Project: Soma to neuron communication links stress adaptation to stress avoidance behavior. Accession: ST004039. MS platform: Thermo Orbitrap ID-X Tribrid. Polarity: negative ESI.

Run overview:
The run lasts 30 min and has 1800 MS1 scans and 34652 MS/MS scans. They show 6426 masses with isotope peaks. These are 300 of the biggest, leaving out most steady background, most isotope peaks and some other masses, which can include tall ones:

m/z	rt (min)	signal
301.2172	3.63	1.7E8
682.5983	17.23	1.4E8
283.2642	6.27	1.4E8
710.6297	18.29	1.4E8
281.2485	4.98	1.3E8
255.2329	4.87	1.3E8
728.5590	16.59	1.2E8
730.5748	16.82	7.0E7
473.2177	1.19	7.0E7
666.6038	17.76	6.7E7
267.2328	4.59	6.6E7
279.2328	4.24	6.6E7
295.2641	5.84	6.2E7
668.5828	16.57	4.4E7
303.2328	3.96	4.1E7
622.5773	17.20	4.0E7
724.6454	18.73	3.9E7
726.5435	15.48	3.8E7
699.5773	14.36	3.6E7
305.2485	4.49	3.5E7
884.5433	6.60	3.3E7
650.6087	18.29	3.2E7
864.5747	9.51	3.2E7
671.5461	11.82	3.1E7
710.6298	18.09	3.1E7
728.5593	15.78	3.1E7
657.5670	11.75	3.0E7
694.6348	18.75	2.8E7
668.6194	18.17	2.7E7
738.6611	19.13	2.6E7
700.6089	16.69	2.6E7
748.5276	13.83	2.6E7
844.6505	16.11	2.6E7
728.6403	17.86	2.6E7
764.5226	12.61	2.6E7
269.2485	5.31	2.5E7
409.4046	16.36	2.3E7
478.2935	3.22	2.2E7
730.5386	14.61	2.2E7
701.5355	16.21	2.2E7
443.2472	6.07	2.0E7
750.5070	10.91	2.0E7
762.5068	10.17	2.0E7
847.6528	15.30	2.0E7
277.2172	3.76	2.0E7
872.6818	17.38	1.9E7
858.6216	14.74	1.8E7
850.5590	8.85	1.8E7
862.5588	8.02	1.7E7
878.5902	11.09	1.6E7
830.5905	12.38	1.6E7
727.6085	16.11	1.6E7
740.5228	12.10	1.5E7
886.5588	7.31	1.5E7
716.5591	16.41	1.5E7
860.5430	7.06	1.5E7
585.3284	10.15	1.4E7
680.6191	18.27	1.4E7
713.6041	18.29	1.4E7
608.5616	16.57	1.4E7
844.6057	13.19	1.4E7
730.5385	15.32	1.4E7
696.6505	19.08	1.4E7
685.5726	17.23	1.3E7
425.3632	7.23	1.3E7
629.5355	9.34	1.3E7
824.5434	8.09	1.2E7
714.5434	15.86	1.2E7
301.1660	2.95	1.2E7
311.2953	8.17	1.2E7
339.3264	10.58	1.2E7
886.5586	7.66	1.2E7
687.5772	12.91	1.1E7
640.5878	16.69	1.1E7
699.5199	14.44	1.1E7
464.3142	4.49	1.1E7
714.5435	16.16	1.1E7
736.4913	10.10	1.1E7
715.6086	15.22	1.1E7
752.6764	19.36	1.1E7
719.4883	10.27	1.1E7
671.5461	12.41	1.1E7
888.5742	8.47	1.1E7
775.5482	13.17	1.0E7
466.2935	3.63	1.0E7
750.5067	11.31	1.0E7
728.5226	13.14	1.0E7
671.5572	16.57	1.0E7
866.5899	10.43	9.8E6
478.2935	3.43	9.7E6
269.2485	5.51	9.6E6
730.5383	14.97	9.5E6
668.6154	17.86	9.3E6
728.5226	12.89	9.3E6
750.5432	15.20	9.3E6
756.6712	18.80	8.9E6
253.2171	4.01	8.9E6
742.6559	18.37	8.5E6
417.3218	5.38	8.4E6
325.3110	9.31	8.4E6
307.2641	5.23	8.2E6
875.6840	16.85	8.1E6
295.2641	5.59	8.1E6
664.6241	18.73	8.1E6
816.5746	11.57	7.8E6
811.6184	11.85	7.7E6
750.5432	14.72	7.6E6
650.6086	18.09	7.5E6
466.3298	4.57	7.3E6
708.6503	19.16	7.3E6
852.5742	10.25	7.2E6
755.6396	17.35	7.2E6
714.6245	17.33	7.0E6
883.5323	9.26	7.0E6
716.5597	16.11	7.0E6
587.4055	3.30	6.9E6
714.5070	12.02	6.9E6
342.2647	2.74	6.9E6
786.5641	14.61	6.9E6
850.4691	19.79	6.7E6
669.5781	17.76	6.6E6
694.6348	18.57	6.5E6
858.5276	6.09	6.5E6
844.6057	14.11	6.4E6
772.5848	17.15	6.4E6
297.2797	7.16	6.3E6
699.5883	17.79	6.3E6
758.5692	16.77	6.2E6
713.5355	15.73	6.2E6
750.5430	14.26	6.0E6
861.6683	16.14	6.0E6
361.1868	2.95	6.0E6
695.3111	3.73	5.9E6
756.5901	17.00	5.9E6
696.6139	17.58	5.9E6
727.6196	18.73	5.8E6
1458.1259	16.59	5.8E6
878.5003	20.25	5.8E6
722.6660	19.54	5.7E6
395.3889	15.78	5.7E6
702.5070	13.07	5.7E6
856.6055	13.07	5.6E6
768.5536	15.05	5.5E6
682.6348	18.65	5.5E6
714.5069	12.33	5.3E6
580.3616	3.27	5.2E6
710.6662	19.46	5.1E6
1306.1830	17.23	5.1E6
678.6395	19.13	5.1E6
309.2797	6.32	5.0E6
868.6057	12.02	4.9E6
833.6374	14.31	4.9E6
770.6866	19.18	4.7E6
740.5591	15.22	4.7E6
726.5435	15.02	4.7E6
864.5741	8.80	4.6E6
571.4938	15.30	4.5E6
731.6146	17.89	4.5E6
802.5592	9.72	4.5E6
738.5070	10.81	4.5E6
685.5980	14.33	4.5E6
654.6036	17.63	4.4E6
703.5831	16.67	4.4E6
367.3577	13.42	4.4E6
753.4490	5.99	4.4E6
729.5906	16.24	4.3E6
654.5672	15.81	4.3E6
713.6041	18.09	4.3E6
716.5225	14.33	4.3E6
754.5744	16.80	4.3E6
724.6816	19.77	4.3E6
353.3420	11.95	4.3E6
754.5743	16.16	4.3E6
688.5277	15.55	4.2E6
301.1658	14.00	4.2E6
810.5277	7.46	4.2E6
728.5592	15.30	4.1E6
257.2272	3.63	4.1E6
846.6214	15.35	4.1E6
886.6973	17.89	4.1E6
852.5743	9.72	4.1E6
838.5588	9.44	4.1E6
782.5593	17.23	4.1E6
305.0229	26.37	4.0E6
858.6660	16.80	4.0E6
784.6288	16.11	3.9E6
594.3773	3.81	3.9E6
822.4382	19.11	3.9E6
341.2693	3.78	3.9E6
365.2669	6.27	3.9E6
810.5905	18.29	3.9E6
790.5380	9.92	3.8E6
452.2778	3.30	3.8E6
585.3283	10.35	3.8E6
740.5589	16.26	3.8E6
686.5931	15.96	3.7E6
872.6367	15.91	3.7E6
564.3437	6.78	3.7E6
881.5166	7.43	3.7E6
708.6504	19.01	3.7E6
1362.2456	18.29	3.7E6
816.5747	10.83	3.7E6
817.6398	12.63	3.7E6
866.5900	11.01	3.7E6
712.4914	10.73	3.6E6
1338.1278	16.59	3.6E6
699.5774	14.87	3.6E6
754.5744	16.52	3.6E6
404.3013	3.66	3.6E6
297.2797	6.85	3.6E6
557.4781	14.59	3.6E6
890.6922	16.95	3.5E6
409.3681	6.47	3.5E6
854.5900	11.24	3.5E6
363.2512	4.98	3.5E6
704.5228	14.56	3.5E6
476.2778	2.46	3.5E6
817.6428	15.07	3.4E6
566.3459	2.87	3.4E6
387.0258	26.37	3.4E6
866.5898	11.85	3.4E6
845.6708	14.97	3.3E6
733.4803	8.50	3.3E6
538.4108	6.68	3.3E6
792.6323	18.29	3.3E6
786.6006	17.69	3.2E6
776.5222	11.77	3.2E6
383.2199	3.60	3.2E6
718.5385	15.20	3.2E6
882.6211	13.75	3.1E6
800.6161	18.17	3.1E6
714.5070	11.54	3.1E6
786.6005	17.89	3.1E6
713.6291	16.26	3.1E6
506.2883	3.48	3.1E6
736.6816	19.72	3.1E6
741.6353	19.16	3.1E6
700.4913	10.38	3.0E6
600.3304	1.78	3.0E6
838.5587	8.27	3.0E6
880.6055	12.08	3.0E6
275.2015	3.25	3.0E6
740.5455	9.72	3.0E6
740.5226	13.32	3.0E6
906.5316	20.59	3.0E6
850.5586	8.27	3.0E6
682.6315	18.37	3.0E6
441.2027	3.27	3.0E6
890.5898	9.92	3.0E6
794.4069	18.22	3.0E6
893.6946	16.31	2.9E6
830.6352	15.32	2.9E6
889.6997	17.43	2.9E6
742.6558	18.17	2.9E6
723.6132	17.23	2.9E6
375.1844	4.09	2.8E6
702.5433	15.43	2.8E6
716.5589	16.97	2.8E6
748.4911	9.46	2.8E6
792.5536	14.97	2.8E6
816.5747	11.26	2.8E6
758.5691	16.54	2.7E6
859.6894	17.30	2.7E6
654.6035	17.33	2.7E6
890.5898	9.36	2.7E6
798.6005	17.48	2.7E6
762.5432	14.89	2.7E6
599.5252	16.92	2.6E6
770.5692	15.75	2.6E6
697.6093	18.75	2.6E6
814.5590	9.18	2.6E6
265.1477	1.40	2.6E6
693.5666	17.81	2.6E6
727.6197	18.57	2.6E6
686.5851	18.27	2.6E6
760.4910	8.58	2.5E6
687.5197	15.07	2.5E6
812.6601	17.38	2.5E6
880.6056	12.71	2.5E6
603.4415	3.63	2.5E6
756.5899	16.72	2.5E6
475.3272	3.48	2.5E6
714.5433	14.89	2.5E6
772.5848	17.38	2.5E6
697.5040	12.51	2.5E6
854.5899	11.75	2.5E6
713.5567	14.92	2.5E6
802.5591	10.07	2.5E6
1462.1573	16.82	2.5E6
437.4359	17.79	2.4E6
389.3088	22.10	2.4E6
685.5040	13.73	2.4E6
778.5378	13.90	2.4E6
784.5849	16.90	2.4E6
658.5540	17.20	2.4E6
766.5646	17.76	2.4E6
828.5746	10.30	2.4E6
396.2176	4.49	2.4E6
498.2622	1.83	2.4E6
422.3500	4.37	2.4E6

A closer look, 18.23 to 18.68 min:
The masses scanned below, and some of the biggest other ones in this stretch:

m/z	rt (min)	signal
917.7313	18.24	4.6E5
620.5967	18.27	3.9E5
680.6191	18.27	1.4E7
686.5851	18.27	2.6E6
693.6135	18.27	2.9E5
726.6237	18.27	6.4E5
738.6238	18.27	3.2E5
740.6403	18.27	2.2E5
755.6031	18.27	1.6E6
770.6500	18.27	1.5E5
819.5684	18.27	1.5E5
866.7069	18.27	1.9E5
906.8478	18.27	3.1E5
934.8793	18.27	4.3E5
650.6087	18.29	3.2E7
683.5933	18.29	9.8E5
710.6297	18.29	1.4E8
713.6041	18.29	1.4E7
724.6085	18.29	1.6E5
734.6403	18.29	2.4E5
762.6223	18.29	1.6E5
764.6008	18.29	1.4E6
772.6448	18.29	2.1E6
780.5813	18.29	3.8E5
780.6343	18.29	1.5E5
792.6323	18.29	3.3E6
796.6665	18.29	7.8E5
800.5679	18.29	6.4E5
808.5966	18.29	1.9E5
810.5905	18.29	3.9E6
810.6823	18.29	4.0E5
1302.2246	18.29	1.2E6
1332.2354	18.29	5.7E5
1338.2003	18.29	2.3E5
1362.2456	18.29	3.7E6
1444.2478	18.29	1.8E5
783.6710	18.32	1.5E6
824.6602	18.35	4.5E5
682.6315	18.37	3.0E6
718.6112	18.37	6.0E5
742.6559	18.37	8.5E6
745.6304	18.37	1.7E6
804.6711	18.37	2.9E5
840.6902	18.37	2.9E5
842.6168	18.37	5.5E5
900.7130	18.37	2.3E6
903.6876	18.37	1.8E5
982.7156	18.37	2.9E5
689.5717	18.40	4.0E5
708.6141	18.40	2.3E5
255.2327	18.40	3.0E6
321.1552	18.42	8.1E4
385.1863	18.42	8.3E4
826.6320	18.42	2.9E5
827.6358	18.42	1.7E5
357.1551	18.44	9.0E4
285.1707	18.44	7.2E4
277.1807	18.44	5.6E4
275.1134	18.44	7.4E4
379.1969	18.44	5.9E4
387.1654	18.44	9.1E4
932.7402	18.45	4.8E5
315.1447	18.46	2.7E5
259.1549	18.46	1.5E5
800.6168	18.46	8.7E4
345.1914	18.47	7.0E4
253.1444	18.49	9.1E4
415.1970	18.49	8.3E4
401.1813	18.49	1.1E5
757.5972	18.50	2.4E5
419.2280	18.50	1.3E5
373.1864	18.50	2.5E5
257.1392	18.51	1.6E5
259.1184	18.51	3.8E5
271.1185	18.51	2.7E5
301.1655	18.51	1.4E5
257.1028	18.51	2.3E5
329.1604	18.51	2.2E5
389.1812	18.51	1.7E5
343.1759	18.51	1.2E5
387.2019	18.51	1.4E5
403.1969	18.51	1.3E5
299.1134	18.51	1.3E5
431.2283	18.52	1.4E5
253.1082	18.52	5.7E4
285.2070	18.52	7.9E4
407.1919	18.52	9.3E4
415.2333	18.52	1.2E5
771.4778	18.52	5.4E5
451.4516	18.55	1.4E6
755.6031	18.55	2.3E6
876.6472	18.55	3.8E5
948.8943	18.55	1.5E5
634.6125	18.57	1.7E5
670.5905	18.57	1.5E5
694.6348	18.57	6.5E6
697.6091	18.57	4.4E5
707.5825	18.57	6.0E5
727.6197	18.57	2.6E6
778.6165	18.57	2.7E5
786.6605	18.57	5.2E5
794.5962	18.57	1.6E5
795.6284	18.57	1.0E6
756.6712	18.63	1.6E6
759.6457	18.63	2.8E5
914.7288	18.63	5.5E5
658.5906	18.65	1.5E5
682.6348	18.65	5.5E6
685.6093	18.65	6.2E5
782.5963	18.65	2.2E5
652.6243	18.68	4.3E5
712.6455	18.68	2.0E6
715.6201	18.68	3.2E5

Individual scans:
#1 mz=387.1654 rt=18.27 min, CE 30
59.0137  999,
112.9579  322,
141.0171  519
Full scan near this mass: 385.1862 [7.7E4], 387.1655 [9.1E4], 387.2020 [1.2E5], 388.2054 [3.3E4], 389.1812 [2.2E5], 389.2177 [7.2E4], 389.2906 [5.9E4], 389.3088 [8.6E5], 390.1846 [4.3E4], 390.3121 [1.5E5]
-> Ion formula C18H27O9-; adduct and structure open. (p = 0.90)

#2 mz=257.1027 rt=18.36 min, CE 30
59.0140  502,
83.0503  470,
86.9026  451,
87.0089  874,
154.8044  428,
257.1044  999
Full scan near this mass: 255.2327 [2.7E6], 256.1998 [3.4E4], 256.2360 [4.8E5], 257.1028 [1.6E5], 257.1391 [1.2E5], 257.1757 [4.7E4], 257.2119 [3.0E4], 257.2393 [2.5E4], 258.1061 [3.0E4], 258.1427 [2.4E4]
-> Fragments: 87.0089 C3H3O3-, 83.0503 C5H7O-, 59.0140 C2H3O2-. Ion formula C12H17O6-; adduct and structure open. (p = 0.98)

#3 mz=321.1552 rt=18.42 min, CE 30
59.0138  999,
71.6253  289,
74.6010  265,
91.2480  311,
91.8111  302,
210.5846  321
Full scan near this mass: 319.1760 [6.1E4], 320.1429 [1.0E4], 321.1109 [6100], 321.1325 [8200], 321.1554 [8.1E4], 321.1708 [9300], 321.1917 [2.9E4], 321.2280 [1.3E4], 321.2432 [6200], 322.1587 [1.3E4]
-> Ion formula C14H25O8-; adduct and structure open. A better scan would help confirm this. Much of the strong signal is not assigned to this ion.

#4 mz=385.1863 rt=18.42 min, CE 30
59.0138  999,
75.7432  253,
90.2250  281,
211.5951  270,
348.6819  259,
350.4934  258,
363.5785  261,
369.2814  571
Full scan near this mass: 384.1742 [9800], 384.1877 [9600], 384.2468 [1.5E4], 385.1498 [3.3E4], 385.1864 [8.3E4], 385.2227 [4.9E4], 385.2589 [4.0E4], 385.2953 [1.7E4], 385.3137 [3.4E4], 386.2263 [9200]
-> Ion formula C19H29O8-; adduct and structure open. This ion alone may not settle the call. Much of the strong signal is not assigned to this ion. The spectrum may be mixed.

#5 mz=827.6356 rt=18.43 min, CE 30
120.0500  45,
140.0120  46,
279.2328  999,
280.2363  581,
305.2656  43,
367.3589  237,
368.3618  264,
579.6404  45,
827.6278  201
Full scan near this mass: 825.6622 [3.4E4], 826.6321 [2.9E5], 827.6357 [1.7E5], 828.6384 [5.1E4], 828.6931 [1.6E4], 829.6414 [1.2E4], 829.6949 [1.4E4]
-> Probably PE 42:2, C47H90NO8P, as [M-H]-. What was isolated is the M+1 isotope of that ion. (p = 0.89)

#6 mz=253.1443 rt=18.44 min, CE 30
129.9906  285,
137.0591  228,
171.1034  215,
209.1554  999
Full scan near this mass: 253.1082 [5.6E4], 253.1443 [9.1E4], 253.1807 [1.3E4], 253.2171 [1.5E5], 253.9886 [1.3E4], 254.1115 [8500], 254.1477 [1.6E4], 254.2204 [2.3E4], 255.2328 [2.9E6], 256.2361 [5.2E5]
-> Fragments: 209.1554 C13H21O2-, 171.1034 C9H15O3-. Ion formula probably C14H21O4-. (p = 0.89) The spectrum may be mixed.

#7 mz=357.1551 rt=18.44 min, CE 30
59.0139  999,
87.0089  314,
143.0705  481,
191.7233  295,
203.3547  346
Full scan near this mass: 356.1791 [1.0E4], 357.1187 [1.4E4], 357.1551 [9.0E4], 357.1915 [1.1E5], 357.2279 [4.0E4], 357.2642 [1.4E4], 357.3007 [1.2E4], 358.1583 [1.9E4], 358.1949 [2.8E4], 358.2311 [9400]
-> Assigned ions: 143.0705 C7H11O3-, 87.0089 C3H3O3-, 59.0139 C2H3O2-. Ion formula C17H25O8-; adduct and structure open. (p = 0.96) The spectrum may be mixed.

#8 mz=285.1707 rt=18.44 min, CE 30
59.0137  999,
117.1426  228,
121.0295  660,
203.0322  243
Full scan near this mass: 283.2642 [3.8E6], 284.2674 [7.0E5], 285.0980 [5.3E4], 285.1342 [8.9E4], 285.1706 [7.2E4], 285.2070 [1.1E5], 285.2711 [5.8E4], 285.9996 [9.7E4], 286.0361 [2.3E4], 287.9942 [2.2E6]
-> Ion formula probably C15H25O5-. A better scan would help confirm this. (p = 0.83) The spectrum may be mixed.

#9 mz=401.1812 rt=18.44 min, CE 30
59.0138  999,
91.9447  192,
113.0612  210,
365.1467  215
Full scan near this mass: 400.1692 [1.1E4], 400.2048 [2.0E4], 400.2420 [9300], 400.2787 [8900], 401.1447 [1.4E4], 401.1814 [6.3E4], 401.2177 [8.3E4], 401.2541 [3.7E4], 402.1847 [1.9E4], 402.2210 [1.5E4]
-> Peaks explained: 113.0612 C6H9O2-, 59.0138 C2H3O2-. Ion formula probably C19H29O9-. (p = 0.84) The spectrum may be mixed.

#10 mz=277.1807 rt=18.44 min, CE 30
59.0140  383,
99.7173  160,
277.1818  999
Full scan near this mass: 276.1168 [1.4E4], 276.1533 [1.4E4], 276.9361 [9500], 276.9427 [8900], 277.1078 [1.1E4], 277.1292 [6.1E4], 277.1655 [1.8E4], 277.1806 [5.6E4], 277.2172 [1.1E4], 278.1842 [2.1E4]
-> Ion formula probably C17H25O3-. A better scan would help confirm this. (p = 0.89) The spectrum may be mixed.

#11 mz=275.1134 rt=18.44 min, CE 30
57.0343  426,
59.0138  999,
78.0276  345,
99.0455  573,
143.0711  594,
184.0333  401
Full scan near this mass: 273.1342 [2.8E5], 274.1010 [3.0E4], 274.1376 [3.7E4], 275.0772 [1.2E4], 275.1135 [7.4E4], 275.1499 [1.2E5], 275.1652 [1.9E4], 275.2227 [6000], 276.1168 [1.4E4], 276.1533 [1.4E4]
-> Fragments: 143.0711 C7H11O3-, 59.0138 C2H3O2-. Ion formula probably C12H19O7-. (p = 0.55) The spectrum may be mixed.

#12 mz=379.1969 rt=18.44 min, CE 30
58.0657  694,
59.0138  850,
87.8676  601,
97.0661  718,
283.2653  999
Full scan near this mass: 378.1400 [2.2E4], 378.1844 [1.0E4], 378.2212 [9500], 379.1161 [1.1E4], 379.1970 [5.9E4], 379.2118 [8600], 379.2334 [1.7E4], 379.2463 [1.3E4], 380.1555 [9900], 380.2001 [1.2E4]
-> Ion formula probably C17H31O9-. This ion alone may not settle the call. Much of the strong signal is not assigned to this ion. The spectrum may be mixed.

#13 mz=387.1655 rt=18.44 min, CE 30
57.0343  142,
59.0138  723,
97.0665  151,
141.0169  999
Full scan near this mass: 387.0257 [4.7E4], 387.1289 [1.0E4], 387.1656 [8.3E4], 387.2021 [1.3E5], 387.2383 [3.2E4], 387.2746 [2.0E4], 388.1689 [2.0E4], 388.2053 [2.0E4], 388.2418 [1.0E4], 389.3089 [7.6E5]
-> Ion formula probably C18H27O9-. A better scan would help confirm this. (p = 0.89) The spectrum may be mixed.

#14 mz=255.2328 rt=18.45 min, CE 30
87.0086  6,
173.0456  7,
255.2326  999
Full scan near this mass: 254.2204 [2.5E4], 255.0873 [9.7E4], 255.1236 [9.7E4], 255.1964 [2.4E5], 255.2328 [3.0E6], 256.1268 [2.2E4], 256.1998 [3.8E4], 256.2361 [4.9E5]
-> Ion formula probably C16H31O2-. A better scan would help confirm this.

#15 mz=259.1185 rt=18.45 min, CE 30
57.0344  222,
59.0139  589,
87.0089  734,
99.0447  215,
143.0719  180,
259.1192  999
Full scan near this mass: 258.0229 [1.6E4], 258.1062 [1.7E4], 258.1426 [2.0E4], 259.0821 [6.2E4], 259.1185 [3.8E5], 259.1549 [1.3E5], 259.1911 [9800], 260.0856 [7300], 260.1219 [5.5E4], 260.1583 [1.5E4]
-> Ion formula C12H19O6-; adduct and structure open. (p = 1.00)

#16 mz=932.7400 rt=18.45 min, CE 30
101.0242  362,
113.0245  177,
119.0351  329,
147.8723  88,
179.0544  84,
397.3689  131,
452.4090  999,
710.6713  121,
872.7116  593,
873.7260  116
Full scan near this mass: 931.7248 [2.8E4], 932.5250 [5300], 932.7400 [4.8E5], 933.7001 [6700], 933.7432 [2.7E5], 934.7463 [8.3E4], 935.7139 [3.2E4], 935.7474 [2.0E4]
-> Assigned product ions: 397.3689 C25H49O3-, 119.0351 C4H7O4-, 113.0245 C5H5O3-, 101.0242 C4H5O3-. Ion formula C52H102NO12-; adduct and structure open.

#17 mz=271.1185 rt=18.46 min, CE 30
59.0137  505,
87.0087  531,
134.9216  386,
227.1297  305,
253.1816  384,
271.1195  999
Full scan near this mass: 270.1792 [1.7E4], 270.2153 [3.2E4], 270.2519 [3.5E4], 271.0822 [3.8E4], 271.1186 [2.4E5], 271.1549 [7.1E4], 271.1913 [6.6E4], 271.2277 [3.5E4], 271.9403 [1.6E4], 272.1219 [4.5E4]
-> Assigned ions: 87.0087 C3H3O3-, 59.0137 C2H3O2-. Ion formula probably C13H19O6-. (p = 0.55)

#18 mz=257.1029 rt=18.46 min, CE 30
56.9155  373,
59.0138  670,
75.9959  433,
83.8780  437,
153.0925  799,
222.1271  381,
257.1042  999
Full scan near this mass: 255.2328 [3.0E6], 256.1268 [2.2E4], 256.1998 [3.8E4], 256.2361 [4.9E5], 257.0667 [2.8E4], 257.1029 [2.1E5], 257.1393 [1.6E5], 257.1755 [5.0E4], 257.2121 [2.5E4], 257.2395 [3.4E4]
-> Ion formula C12H17O6-; adduct and structure open. A better scan would help confirm this. (p = 0.96) The spectrum may be mixed.

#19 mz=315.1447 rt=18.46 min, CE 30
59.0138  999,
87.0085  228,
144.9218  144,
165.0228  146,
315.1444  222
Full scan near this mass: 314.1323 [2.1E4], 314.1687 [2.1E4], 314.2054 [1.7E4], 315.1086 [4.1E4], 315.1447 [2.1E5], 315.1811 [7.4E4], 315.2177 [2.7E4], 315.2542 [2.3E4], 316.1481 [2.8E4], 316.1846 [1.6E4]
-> Ion formula C15H23O7-; adduct and structure open. A better scan would help confirm this. (p = 0.92)

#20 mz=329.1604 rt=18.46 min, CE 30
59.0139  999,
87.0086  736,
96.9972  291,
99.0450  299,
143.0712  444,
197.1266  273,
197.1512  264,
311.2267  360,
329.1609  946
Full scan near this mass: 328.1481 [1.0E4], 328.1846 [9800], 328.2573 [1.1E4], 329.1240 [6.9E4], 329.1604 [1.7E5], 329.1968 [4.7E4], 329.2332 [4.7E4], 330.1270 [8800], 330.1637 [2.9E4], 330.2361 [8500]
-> Ion formula probably C16H25O7-. A better scan would help confirm this. (p = 0.80)

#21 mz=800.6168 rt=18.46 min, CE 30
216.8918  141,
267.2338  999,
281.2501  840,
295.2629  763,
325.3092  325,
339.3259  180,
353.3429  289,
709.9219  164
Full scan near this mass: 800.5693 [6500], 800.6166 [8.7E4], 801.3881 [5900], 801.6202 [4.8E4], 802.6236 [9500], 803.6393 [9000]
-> Peaks explained: 353.3429 C23H45O2-, 339.3259 C22H43O2-, 267.2338 C17H31O2-. Ion C45H87NO8P-, likely [M-H]- of C45H88NO8P; structure open.

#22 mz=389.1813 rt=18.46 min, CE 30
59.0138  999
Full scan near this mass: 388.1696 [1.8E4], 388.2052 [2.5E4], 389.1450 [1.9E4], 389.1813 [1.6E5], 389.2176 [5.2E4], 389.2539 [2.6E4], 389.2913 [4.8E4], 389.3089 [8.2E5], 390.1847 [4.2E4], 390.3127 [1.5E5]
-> Ion formula probably C18H29O9-. (p = 0.72) The spectrum may be mixed.

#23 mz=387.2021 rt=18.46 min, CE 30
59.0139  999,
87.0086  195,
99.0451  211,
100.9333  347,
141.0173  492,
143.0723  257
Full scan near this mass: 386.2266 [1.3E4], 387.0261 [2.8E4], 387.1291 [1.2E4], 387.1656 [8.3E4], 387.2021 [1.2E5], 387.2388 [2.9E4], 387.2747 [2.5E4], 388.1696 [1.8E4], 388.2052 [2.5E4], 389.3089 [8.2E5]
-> Ion formula probably C19H31O8-. A better scan would help confirm this. (p = 0.83) The spectrum may be mixed.

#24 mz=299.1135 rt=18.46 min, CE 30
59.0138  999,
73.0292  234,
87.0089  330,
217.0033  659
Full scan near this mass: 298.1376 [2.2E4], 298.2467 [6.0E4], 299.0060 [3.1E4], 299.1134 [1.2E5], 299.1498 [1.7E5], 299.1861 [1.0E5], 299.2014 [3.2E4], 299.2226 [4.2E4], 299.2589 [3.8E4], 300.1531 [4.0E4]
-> Ion formula probably C14H19O7-. A better scan would help confirm this. (p = 0.77) The spectrum may be mixed.

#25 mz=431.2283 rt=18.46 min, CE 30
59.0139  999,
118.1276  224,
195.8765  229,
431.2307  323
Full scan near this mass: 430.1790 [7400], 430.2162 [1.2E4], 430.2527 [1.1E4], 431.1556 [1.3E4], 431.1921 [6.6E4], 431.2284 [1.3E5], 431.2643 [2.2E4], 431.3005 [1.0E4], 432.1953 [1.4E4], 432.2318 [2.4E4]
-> Ion formula C21H35O9-; adduct and structure open. A better scan would help confirm this. (p = 0.95)

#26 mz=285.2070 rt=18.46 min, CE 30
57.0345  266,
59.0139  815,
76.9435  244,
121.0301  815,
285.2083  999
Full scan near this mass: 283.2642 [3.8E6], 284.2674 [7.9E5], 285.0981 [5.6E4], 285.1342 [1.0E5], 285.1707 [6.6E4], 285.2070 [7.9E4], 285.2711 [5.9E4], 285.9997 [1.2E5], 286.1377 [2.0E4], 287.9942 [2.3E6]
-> Assigned ions: 121.0301 C7H5O2-, 59.0139 C2H3O2-. Ion formula C16H29O4-; adduct and structure open. (p = 0.95)

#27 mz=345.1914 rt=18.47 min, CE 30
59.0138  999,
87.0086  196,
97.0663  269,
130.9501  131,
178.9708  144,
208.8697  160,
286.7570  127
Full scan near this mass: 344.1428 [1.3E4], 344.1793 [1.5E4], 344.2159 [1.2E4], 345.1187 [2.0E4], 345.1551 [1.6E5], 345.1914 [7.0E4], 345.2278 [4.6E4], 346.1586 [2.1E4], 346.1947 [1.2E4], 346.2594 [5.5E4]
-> Ion formula probably C17H29O7-. (p = 0.88) The spectrum may be mixed.

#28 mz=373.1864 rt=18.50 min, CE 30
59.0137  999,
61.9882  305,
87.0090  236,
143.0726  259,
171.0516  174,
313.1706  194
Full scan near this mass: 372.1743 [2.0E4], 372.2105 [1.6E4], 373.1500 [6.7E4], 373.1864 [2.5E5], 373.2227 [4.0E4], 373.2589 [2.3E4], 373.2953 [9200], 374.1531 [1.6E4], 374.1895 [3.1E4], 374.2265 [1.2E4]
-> Assigned ions: 171.0516 C4H11O7-, 87.0090 C3H3O3-, 59.0137 C2H3O2-. Ion formula C18H29O8-; adduct and structure open. (p = 0.98)

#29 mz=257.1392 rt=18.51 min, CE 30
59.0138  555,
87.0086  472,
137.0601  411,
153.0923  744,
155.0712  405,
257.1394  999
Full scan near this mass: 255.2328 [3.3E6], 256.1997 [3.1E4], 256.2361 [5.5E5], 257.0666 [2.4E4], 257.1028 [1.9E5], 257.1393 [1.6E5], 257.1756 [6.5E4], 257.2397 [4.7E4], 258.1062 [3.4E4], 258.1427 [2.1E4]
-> Assigned product ions: 153.0923 C9H13O2-, 59.0138 C2H3O2-. Ion formula C13H21O5-; adduct and structure open. (p = 0.94)

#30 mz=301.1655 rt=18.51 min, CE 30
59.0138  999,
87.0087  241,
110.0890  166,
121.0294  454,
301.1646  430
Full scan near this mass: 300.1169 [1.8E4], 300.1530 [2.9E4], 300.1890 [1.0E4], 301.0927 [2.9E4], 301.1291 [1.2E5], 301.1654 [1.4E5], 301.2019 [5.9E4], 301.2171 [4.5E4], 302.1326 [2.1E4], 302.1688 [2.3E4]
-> Fragment formulas: 121.0294 C7H5O2-, 59.0138 C2H3O2-. Ion formula C15H25O6-; adduct and structure open. (p = 0.97)

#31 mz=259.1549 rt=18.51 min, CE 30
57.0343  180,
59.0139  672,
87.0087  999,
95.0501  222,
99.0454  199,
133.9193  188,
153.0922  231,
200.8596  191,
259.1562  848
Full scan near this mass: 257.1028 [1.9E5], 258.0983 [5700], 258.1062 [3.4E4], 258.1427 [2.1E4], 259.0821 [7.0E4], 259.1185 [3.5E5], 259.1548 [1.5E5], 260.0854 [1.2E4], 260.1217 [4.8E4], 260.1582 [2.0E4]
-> Peaks explained: 153.0922 C9H13O2-, 99.0454 C5H7O2-, 95.0501 C6H7O-, 87.0087 C3H3O3-, 59.0139 C2H3O2-, 57.0343 C3H5O-. Ion formula C13H23O5-; adduct and structure open. (p = 0.99)

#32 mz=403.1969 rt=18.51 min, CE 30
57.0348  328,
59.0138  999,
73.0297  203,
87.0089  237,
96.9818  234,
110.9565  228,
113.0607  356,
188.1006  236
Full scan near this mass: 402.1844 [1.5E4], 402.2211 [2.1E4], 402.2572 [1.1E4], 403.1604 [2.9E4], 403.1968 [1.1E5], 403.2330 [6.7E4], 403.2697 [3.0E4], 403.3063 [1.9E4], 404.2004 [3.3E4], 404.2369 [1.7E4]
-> Fragments: 113.0607 C6H9O2-, 87.0089 C3H3O3-, 73.0297 C3H5O2-, 59.0138 C2H3O2-, 57.0348 C3H5O-. Ion formula C19H31O9-; adduct and structure open. (p = 0.96)

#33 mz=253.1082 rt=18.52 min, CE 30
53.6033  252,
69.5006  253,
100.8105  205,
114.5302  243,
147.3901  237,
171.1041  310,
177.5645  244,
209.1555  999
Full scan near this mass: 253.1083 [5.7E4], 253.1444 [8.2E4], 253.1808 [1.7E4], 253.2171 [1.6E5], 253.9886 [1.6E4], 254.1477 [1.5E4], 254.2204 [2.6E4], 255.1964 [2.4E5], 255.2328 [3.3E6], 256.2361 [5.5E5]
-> Ion formula probably C13H17O5-. This ion alone may not settle the call. The spectrum may be mixed.

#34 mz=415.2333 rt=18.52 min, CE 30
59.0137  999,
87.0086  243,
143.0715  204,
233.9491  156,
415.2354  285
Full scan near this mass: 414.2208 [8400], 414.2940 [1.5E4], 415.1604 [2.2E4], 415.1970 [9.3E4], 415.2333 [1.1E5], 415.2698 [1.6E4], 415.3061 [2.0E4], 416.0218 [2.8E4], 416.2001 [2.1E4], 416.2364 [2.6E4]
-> Assigned ions: 143.0715 C7H11O3-, 87.0086 C3H3O3-, 59.0137 C2H3O2-. Ion formula C21H35O8-; adduct and structure open. (p = 0.98)

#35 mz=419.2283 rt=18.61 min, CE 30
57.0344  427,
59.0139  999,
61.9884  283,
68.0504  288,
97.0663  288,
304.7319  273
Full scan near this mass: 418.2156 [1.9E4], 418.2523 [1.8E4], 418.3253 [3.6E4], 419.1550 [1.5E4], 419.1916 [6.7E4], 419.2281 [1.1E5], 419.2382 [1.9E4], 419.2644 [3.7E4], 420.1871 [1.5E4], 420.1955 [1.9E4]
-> Ion formula C20H35O9-; adduct and structure open. A better scan would help confirm this. (p = 0.92) The spectrum may be mixed.

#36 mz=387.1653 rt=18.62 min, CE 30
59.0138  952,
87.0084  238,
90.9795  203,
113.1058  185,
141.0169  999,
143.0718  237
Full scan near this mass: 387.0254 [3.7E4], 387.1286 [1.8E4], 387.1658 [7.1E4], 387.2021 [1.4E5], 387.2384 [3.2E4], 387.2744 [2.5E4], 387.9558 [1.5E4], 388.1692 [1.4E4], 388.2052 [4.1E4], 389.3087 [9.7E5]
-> Ion formula probably C18H27O9-. A better scan would help confirm this. (p = 0.71) The spectrum may be mixed.

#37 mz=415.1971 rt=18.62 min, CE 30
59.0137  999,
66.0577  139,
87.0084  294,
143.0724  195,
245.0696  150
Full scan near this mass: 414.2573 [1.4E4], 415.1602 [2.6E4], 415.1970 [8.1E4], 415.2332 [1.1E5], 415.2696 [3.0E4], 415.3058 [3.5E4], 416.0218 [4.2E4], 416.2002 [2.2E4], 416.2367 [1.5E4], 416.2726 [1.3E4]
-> Fragment formulas: 87.0084 C3H3O3-, 59.0137 C2H3O2-. Ion formula probably C20H31O9-. (p = 0.71) The spectrum may be mixed.

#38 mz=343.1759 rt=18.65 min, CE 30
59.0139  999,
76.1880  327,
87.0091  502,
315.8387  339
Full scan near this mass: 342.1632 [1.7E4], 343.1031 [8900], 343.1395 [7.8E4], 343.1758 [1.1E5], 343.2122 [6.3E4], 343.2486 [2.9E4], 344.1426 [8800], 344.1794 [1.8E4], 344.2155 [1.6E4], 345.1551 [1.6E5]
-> Peaks explained: 87.0091 C3H3O3-, 59.0139 C2H3O2-. Ion formula C17H27O7-; adduct and structure open. (p = 0.93) The spectrum may be mixed.

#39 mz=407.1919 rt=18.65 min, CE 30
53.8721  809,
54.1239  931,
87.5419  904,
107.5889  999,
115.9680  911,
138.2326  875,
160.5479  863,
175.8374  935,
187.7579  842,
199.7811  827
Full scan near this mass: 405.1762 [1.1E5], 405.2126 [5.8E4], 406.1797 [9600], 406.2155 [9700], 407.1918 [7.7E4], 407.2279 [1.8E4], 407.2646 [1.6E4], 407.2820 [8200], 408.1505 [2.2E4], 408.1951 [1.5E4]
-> Ion formula probably C18H31O10-. A better scan would help confirm this. Much of the strong signal is not assigned to this ion.

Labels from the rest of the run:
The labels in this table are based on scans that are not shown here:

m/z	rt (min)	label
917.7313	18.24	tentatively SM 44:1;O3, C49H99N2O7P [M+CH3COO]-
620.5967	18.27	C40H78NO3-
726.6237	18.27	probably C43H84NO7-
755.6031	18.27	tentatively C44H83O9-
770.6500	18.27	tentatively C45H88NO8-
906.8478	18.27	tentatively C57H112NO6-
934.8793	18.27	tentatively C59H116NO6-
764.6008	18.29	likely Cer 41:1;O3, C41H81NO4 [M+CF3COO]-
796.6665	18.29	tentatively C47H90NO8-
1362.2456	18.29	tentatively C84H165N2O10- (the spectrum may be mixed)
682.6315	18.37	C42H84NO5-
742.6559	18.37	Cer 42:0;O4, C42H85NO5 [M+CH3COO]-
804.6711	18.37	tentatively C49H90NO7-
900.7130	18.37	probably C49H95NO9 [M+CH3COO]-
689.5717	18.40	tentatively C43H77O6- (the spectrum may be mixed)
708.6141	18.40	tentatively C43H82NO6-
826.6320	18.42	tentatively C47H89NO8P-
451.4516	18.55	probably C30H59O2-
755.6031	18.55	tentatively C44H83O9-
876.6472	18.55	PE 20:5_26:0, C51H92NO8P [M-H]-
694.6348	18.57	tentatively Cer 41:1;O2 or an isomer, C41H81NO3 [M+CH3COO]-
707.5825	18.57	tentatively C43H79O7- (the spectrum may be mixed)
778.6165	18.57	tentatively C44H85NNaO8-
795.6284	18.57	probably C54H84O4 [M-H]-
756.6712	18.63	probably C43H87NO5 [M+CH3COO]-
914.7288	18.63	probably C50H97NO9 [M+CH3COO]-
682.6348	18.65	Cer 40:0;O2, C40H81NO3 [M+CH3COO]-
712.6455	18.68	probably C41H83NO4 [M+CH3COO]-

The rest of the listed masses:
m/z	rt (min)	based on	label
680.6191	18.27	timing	probably [M-H]- of the molecule that gives 726.6237 (C42H83NO5)
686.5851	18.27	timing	probably [M+Cl]- of the molecule that gives 764.6008 (likely Cer 41:1;O3)
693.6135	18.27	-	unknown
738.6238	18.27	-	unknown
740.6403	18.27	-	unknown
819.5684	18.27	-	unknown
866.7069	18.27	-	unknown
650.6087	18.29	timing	probably [M-H]- of the molecule that gives 764.6008 (likely Cer 41:1;O3)
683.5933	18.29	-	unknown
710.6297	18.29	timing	probably [M-H]- of the molecule that gives 770.6500 (tentatively C43H85NO6)
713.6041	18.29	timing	probably [M+NO3]- of the molecule that gives 764.6008 (likely Cer 41:1;O3)
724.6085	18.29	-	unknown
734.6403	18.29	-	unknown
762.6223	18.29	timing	probably [M-H+CH3COONa]- of the molecule that gives 726.6237 (C42H83NO5)
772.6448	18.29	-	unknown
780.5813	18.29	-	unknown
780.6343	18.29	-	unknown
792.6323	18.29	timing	probably [M-H+CH3COONa]- of the molecule that gives 770.6500 (tentatively C43H85NO6)
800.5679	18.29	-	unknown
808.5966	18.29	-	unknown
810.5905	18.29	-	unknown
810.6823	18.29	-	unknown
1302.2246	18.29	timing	probably [2M-H]- of the molecule that gives 764.6008 (likely Cer 41:1;O3)
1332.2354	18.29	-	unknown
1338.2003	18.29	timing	probably [M+Cl]- of the molecule that gives 1362.2456 (tentatively C82H162N2O8)
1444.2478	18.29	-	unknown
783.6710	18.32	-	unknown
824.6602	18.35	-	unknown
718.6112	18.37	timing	probably [M+Cl]- of the molecule that gives 742.6559 (Cer 42:0;O4)
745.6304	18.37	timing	probably [M+NO3]- of the molecule that gives 742.6559 (Cer 42:0;O4)
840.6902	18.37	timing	probably [M-H]- of the molecule that gives 900.7130 (C49H95NO9)
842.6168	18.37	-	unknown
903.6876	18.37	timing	probably [M+NO3]- of the molecule that gives 900.7130 (C49H95NO9)
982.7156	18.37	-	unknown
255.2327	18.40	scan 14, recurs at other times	tentatively C16H31O2- (perhaps background, or a peak's tail)
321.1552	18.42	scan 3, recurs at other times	probably C14H25O8- (the spectrum may be mixed) (perhaps background, or a peak's tail)
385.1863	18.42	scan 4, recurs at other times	probably C19H29O8- (the spectrum may be mixed) (perhaps background, or a peak's tail)
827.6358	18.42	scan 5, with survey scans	probably an isotope peak of 826.6320
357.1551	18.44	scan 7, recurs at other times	C17H25O8- (the spectrum may be mixed) (perhaps background, or a peak's tail)
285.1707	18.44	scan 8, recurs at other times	tentatively C15H25O5- (the spectrum may be mixed) (perhaps background, or a peak's tail)
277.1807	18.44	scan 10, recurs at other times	tentatively C17H25O3- (the spectrum may be mixed) (perhaps background, or a peak's tail)
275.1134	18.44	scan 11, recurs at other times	tentatively C12H19O7- (the spectrum may be mixed) (perhaps background, or a peak's tail)
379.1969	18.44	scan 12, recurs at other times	tentatively C17H31O9- (the spectrum may be mixed) (perhaps background, or a peak's tail)
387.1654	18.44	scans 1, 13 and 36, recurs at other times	C18H27O9- (perhaps background, or a peak's tail)
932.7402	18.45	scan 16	probably C52H102NO12-
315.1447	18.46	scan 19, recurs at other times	probably C15H23O7- (perhaps background, or a peak's tail)
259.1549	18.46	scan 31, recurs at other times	C13H23O5- (perhaps background, or a peak's tail)
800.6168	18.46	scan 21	probably C45H88NO8P [M-H]-
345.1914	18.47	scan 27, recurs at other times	tentatively C17H29O7- (the spectrum may be mixed) (perhaps background, or a peak's tail)
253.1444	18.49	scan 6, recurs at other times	tentatively C14H21O4- (the spectrum may be mixed) (perhaps background, or a peak's tail)
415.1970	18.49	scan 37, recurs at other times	tentatively C20H31O9- (the spectrum may be mixed) (perhaps background, or a peak's tail)
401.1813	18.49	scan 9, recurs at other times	tentatively C19H29O9- (the spectrum may be mixed) (perhaps background, or a peak's tail)
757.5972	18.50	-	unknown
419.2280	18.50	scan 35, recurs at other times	probably C20H35O9- (the spectrum may be mixed) (perhaps background, or a peak's tail)
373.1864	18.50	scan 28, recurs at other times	C18H29O8- (perhaps background, or a peak's tail)
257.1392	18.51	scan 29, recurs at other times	C13H21O5- (perhaps background, or a peak's tail)
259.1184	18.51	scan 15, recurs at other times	C12H19O6- (perhaps background, or a peak's tail)
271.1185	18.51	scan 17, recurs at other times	tentatively C13H19O6- (perhaps background, or a peak's tail)
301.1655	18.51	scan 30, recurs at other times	C15H25O6- (perhaps background, or a peak's tail)
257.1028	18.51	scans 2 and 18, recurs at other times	C12H17O6- (perhaps background, or a peak's tail)
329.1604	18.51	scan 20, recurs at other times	tentatively C16H25O7- (perhaps background, or a peak's tail)
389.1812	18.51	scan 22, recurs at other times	tentatively C18H29O9- (the spectrum may be mixed) (perhaps background, or a peak's tail)
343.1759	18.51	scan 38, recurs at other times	C17H27O7- (the spectrum may be mixed) (perhaps background, or a peak's tail)
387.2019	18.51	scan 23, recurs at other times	tentatively C19H31O8- (the spectrum may be mixed) (perhaps background, or a peak's tail)
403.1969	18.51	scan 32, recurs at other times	C19H31O9- (perhaps background, or a peak's tail)
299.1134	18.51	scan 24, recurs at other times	tentatively C14H19O7- (the spectrum may be mixed) (perhaps background, or a peak's tail)
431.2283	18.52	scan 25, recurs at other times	probably C21H35O9- (perhaps background, or a peak's tail)
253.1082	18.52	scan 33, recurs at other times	tentatively C13H17O5- (the spectrum may be mixed) (perhaps background, or a peak's tail)
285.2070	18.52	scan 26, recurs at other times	C16H29O4- (perhaps background, or a peak's tail)
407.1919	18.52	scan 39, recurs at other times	tentatively C18H31O10- (the spectrum may be mixed) (perhaps background, or a peak's tail)
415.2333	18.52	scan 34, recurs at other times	C21H35O8- (perhaps background, or a peak's tail)
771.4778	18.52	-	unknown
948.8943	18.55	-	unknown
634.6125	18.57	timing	probably [M-H]- of the molecule that gives 694.6348 (tentatively Cer 41:1;O2 or an isomer)
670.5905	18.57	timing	probably [M+Cl]- of the molecule that gives 694.6348 (tentatively Cer 41:1;O2 or an isomer)
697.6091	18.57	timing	probably [M+NO3]- of the molecule that gives 694.6348 (tentatively Cer 41:1;O2 or an isomer)
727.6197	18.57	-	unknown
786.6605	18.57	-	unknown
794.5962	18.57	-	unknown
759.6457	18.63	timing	probably [M+NO3]- of the molecule that gives 756.6712 (C43H87NO5)
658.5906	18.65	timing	probably [M+Cl]- of the molecule that gives 682.6348 (Cer 40:0;O2)
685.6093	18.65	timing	probably [M+NO3]- of the molecule that gives 682.6348 (Cer 40:0;O2)
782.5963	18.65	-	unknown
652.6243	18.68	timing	probably [M-H]- of the molecule that gives 712.6455 (C41H83NO4)
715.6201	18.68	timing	probably [M+NO3]- of the molecule that gives 712.6455 (C41H83NO4)

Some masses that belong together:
- At 18.27 min, 3 masses probably come from one molecule, C42H83NO5: 726.6237 [M+HCOO]-, 680.6191 [M-H]- and 762.6223 [M-H+CH3COONa]-.
- At 18.27 min, 3 masses probably come from one molecule, C43H85NO6: 770.6500 [M+CH3COO]-, 710.6297 [M-H]- and 792.6323 [M-H+CH3COONa]-.
- At 18.29 min, 5 masses probably come from one molecule, likely Cer 41:1;O3 (C41H81NO4): 764.6008 [M+CF3COO]-, 650.6087 [M-H]-, 686.5851 [M+Cl]-, 713.6041 [M+NO3]- and 1302.2246 [2M-H]-.
- At 18.29 min, 2 masses probably come from one molecule, C82H162N2O8: 1362.2456 [M+CH3COO]- and 1338.2003 [M+Cl]-.
- At 18.37 min, 3 masses probably come from one molecule, Cer 42:0;O4 (C42H85NO5): 742.6559 [M+CH3COO]-, 718.6112 [M+Cl]- and 745.6304 [M+NO3]-.
- At 18.37 min, 3 masses probably come from one molecule, C49H95NO9: 900.7130 [M+CH3COO]-, 840.6902 [M-H]- and 903.6876 [M+NO3]-.
- At 18.57 min, 4 masses probably come from one molecule, tentatively Cer 41:1;O2 or an isomer (C41H81NO3): 694.6348 [M+CH3COO]-, 634.6125 [M-H]-, 670.5905 [M+Cl]- and 697.6091 [M+NO3]-.
- At 18.63 min, 2 masses probably come from one molecule, C43H87NO5: 756.6712 [M+CH3COO]- and 759.6457 [M+NO3]-.
- At 18.65 min, 3 masses probably come from one molecule, Cer 40:0;O2 (C40H81NO3): 682.6348 [M+CH3COO]-, 658.5906 [M+Cl]- and 685.6093 [M+NO3]-.
- At 18.68 min, 3 masses probably come from one molecule, C41H83NO4: 712.6455 [M+CH3COO]-, 652.6243 [M-H]- and 715.6201 [M+NO3]-.